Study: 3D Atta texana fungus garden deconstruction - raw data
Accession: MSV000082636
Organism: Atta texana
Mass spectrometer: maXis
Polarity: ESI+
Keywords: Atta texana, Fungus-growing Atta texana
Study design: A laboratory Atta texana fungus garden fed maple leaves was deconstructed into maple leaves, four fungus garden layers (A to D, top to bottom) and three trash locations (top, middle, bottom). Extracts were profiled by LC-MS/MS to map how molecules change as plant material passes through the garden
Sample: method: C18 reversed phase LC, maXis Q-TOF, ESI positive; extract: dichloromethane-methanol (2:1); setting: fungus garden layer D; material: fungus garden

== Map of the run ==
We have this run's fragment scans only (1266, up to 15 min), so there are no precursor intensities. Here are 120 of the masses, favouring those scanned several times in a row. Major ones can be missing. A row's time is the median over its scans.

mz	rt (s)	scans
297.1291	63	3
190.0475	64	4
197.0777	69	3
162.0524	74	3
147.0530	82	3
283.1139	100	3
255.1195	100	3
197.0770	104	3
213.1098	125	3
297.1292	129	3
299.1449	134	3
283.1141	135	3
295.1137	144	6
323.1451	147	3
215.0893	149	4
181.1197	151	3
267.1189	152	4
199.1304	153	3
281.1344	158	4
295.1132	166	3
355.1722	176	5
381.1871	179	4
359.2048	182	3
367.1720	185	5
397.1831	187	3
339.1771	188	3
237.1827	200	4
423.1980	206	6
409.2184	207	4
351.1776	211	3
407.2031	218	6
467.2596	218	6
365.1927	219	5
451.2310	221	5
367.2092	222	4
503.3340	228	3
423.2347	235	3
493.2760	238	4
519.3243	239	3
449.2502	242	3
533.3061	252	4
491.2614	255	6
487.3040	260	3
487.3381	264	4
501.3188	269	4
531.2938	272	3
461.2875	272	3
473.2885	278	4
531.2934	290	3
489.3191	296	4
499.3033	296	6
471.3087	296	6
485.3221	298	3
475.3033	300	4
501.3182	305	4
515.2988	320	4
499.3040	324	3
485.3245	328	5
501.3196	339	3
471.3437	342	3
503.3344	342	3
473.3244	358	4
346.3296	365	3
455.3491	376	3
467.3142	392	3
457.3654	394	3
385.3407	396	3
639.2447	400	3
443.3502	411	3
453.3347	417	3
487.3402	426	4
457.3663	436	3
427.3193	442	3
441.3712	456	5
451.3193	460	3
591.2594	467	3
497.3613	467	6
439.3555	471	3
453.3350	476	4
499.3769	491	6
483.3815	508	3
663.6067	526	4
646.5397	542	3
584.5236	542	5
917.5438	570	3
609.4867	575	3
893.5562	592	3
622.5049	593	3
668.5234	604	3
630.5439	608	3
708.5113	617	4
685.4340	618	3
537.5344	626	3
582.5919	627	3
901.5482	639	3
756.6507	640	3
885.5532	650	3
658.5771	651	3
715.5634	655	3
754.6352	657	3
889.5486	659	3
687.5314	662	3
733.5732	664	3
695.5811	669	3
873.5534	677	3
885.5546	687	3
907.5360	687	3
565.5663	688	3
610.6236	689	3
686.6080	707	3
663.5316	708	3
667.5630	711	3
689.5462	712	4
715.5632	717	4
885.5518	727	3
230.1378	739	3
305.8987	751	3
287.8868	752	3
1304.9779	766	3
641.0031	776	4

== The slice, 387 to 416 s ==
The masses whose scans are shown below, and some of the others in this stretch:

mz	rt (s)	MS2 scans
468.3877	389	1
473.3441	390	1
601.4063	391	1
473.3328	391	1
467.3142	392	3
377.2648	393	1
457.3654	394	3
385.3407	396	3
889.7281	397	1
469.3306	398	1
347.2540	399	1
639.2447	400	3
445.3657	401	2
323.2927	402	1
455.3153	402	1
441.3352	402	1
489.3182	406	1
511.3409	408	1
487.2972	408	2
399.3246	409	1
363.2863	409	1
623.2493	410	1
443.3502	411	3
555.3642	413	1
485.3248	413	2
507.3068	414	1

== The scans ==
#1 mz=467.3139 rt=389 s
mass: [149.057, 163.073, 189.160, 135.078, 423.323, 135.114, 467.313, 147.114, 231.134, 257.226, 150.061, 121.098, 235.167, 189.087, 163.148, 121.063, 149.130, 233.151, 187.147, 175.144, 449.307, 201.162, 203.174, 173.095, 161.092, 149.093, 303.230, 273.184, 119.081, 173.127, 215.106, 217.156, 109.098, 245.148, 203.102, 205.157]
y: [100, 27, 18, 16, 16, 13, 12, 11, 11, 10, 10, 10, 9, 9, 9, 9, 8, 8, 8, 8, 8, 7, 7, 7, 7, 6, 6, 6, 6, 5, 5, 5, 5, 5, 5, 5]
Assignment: Tentative composition C30H43O4+. A better scan would help confirm this. Much of the strong signal is not assigned to this ion.

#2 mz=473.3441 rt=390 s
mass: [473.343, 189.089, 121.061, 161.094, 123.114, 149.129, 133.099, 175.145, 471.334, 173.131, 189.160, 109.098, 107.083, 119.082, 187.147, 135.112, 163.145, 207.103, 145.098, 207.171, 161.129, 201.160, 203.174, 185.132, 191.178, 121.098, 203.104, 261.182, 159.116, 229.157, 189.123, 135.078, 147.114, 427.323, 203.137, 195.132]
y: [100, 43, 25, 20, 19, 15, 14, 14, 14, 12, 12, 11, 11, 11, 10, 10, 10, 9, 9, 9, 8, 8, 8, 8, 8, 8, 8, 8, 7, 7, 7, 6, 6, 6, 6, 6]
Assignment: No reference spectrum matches. Ranked ion formulas (unconfirmed): C24H50NaO7+, score 0.12. Low-mass fragments fit 159.116 C12H15+, 135.112 C5H15N2O2+.

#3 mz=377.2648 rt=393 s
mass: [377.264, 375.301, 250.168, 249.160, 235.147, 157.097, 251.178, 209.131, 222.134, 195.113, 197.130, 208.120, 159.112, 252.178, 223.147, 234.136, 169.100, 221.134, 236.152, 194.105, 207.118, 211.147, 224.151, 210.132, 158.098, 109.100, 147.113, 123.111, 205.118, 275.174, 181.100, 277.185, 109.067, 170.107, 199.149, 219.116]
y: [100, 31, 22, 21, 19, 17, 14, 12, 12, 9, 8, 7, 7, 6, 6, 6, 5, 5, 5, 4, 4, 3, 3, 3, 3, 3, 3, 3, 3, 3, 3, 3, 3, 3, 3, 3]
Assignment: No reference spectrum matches. No formula scored well. Low-mass fragments fit 169.100 C13H13+, 147.113 C6H15N2O2+.

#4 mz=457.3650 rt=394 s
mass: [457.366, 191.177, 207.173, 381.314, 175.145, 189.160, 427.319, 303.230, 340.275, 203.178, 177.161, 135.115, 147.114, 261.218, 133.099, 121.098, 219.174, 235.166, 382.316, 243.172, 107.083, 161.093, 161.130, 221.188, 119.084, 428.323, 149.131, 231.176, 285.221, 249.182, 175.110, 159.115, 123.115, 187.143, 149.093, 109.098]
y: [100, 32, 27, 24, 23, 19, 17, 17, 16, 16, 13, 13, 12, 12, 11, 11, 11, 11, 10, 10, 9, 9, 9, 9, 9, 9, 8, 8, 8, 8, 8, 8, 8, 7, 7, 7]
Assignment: Ion formula C30H49O3+; adduct and structure open. A better scan would help confirm this.

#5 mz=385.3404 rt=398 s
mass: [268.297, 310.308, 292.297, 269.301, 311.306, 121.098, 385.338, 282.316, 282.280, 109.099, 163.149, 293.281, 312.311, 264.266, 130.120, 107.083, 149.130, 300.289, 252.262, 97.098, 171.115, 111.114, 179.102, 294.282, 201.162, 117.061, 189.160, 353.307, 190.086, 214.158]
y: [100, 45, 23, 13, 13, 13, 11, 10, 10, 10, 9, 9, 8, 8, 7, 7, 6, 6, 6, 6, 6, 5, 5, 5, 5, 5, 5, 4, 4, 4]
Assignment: Tentative composition C22H45N2O3+. A better scan would help confirm this.

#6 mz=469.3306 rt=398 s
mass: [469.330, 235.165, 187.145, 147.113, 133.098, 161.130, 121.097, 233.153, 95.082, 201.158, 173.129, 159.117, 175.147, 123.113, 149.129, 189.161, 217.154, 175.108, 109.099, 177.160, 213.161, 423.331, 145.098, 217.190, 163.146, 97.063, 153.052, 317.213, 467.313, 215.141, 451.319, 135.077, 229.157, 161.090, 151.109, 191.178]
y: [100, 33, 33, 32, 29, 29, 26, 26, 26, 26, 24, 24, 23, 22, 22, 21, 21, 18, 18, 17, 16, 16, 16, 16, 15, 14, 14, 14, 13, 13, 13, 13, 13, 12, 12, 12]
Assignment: Ion formula C30H45O4+; adduct and structure open. Much of the strong signal is not assigned to this ion.

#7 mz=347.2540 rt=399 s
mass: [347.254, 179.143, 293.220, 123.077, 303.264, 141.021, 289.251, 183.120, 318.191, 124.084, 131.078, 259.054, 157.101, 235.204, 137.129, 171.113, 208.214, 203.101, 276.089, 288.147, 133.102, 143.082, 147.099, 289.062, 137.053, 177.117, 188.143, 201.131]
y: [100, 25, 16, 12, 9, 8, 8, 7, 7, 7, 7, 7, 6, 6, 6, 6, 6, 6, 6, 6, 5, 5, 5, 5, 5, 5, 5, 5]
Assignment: Tentative composition C20H36NaO3+. Another ion of the same compound would help confirm this.

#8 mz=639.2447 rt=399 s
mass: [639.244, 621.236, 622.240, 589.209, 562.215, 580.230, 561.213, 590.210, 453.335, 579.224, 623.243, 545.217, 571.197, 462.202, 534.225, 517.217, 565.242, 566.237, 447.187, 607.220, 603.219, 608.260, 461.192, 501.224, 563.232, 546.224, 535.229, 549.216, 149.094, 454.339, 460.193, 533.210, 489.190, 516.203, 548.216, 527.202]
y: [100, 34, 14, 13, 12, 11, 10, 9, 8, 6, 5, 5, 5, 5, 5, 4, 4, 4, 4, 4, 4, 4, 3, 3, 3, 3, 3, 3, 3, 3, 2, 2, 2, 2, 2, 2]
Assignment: Ion C35H35N4O8+, likely [M+H]+ of C35H34N4O8; structure open. Confidence 0.94. Likely class: Tetrapyrroles and derivatives.
Assigned peaks: 461.192 C23H29N2O8+ | 462.202 C26H28N3O5+ | 516.203 C30H30NO7+ | 546.224 C30H32N3O7+ loss of C5H3NO | 548.216 C33H30N3O5+ loss of C2H5NO3 | 549.216 C32H29N4O5+ loss of C3H6O3 | 561.213 C33H29N4O5+ loss of C2H6O3 | 562.215 C30H32N3O8+ loss of C5H3N | 571.197 C34H27N4O5+ | 579.224 C33H31N4O6+ loss of C2H4O2 | 589.209 C34H29N4O6+ | 607.220 C34H31N4O7+ loss of CH4O | 621.236 C35H33N4O7+ loss of H2O | 639.244 C35H35N4O8+ (precursor)

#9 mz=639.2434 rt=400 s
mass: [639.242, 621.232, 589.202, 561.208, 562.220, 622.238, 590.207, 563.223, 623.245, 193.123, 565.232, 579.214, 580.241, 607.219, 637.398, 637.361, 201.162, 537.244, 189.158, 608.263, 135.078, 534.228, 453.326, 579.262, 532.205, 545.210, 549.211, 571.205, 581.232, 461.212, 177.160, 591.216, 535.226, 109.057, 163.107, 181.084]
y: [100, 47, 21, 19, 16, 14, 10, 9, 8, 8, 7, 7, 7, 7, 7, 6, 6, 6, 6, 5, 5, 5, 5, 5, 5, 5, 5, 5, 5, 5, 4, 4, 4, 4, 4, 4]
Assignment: Tentative composition C35H35N4O8+. Confidence 0.83.
Assigned peaks: 135.078 C7H9N3+• | 163.107 C6H15N2O3+ | 177.160 C8H21N2O2+ | 193.123 C12H17O2+ | 461.212 C32H29O3+ | 532.205 C29H30N3O7+ | 534.228 C34H32NO5+ | 549.211 C32H29N4O5+ loss of C3H6O3 | 561.208 C30H31N3O8+• | 565.232 C34H33N2O6+ loss of CH2N2O2 | 571.205 C32H31N2O8+ loss of C3H4N2 | 579.214 C34H31N2O7+ loss of CH4N2O | 580.241 C34H34N3O6+ loss of CHNO2 | 607.219 C34H31N4O7+ loss of CH4O | 621.232 C35H33N4O7+ loss of H2O | 639.242 C35H35N4O8+ (precursor)

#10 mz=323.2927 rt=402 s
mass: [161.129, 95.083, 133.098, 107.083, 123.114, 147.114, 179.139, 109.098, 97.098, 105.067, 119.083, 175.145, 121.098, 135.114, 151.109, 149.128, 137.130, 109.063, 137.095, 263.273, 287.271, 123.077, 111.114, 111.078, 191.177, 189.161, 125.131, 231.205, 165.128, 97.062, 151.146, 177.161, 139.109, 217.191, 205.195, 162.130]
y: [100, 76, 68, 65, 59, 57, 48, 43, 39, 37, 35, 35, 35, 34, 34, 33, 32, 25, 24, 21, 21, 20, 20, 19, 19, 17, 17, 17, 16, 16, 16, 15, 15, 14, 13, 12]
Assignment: Tentative composition C21H39O2+. A better scan would help confirm this. Much of the strong signal is not assigned to this ion.

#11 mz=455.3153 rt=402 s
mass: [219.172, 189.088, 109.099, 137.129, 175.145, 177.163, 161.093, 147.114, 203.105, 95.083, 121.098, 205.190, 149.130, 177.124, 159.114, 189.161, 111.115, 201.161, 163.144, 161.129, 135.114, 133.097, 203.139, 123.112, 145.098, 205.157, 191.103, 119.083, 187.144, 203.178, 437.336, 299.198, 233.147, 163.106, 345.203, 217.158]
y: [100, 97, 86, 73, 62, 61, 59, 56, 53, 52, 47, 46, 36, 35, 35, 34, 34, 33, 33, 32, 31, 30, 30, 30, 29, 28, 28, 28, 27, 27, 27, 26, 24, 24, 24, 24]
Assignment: Tentative composition C29H43O4+. A better scan would help confirm this. Much of the strong signal is not assigned to this ion.

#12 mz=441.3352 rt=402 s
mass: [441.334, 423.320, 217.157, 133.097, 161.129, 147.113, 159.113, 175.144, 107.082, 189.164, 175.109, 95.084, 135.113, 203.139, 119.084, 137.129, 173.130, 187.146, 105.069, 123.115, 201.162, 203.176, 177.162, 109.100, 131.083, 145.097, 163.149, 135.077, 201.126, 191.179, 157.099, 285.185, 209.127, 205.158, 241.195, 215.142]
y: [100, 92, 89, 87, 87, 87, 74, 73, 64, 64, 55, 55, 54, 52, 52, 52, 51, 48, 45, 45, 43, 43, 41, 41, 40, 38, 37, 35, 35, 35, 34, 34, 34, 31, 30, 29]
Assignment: Ion formula C29H45O3+; adduct and structure open. Much of the strong signal is not assigned to this ion.

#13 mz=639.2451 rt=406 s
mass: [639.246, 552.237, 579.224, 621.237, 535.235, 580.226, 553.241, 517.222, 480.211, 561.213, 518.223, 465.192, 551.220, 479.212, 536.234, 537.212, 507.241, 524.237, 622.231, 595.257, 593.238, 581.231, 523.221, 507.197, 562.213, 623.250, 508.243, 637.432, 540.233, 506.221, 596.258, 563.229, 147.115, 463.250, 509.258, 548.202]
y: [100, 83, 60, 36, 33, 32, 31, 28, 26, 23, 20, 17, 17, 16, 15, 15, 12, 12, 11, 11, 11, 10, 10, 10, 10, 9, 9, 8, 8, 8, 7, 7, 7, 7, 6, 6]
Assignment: Ion C35H35N4O8+, likely [M+H]+ of C35H34N4O8; structure open. Confidence 0.94. Likely class: Tetrapyrroles and derivatives.
Assigned peaks: 480.211 C26H30N3O6+ | 507.241 C31H31N4O3+ | 535.235 C32H31N4O4+ | 537.212 C31H29N4O5+ | 548.202 C29H30N3O8+ loss of C6H5N | 552.237 C34H34NO6+ loss of CHN3O2 | 561.213 C33H29N4O5+ loss of C2H6O3 | 563.229 C33H31N4O5+ loss of C2H4O3 | 579.224 C33H31N4O6+ loss of C2H4O2 | 593.238 C34H33N4O6+ loss of CH2O2 | 595.257 C34H35N4O6+ loss of CO2 | 639.246 C35H35N4O8+ (precursor)

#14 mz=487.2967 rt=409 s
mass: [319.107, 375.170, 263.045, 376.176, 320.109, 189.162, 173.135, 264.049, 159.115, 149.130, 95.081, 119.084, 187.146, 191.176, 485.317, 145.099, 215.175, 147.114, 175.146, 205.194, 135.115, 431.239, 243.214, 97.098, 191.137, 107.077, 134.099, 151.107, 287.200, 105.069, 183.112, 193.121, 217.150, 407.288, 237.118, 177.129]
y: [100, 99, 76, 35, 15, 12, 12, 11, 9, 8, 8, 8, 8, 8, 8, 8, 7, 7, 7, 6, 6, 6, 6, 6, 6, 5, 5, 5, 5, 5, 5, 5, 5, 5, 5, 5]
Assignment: Ion C29H44O4P+, likely [M+H]+ of C29H43O4P; structure open.

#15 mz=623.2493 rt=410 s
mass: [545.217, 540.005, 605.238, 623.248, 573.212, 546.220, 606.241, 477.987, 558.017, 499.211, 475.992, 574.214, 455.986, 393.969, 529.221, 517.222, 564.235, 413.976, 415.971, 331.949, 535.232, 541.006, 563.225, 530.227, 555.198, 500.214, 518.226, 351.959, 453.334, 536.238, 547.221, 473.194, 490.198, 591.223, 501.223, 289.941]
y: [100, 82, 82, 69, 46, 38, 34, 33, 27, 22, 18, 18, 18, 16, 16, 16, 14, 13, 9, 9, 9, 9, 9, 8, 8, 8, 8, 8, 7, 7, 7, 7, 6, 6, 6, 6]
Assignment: Ion C35H35N4O7+, likely [M+H]+ of C35H34N4O7; structure open.

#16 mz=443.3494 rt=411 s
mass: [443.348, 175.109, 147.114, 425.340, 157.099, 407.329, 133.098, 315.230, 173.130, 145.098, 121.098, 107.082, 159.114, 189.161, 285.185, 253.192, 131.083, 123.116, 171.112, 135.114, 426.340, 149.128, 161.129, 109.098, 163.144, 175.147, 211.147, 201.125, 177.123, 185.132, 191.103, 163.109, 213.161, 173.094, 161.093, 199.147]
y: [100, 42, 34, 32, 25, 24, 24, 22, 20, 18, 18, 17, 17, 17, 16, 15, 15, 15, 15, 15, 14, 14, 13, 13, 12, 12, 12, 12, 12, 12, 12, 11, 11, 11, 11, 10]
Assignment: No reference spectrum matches. Ranked ion formulas (unconfirmed): C27H48NaO3+, score 0.26. Precursor loses H2O to 425.340, 2 H2O to 407.329. Low-mass fragments fit 163.144 C7H19N2O2+, 149.128 C6H17N2O2+, 123.116 C9H15+, 107.082 C3H11N2O2+.

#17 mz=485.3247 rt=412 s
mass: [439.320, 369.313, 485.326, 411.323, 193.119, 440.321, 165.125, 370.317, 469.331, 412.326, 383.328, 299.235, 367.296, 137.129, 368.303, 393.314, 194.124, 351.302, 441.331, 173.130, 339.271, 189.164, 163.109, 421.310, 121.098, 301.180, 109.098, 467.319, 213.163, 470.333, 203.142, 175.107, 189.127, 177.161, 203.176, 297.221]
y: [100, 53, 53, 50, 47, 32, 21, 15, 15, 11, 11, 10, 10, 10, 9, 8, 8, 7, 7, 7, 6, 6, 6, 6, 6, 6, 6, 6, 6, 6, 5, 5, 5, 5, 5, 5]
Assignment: Ion formula C30H45O5+; adduct and structure open. A better scan would help confirm this.

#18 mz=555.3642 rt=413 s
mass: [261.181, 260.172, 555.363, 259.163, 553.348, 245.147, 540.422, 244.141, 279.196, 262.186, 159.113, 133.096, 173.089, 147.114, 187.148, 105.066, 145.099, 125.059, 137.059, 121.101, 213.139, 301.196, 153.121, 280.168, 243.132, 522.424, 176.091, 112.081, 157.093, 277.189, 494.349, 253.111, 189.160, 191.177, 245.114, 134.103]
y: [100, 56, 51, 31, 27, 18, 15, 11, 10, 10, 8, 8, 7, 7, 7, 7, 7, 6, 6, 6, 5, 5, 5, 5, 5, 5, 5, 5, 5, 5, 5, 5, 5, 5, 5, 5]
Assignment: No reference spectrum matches. No formula scored well. Low-mass fragments fit 105.066 C3H9N2O2+.

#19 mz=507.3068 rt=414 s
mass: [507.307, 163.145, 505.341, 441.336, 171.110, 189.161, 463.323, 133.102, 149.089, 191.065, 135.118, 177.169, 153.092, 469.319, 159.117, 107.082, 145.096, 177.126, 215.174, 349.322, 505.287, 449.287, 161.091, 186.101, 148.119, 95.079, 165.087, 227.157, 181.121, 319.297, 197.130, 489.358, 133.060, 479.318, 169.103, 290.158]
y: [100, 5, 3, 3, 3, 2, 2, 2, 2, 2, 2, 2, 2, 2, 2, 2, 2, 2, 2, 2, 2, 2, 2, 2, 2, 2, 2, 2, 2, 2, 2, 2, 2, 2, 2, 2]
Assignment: Tentative composition C30H44NaO5+.

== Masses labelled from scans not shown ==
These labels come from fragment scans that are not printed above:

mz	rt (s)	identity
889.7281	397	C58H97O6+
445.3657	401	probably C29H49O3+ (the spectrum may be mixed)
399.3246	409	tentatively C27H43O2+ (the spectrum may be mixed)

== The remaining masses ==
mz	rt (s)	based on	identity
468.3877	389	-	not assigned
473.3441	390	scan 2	not assigned
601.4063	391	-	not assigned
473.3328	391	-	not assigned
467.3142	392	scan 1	tentatively C30H43O4+ (the spectrum may be mixed)
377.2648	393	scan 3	not assigned
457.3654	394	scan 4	probably C30H49O3+
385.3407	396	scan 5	tentatively C22H45N2O3+
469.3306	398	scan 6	probably C30H45O4+ (the spectrum may be mixed)
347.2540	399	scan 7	tentatively C20H36NaO3+
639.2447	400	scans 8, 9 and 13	probably C35H34N4O8 [M+H]+
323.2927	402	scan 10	tentatively C21H39O2+ (the spectrum may be mixed)
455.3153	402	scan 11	tentatively C29H43O4+ (the spectrum may be mixed)
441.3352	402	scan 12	probably C29H45O3+ (the spectrum may be mixed)
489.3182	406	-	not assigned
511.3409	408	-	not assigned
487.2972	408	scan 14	probably C29H43O4P [M+H]+
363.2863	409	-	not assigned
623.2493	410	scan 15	probably C35H34N4O7 [M+H]+
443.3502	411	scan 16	not assigned
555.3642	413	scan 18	not assigned
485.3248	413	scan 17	probably C30H45O5+
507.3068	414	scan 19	tentatively C30H44NaO5+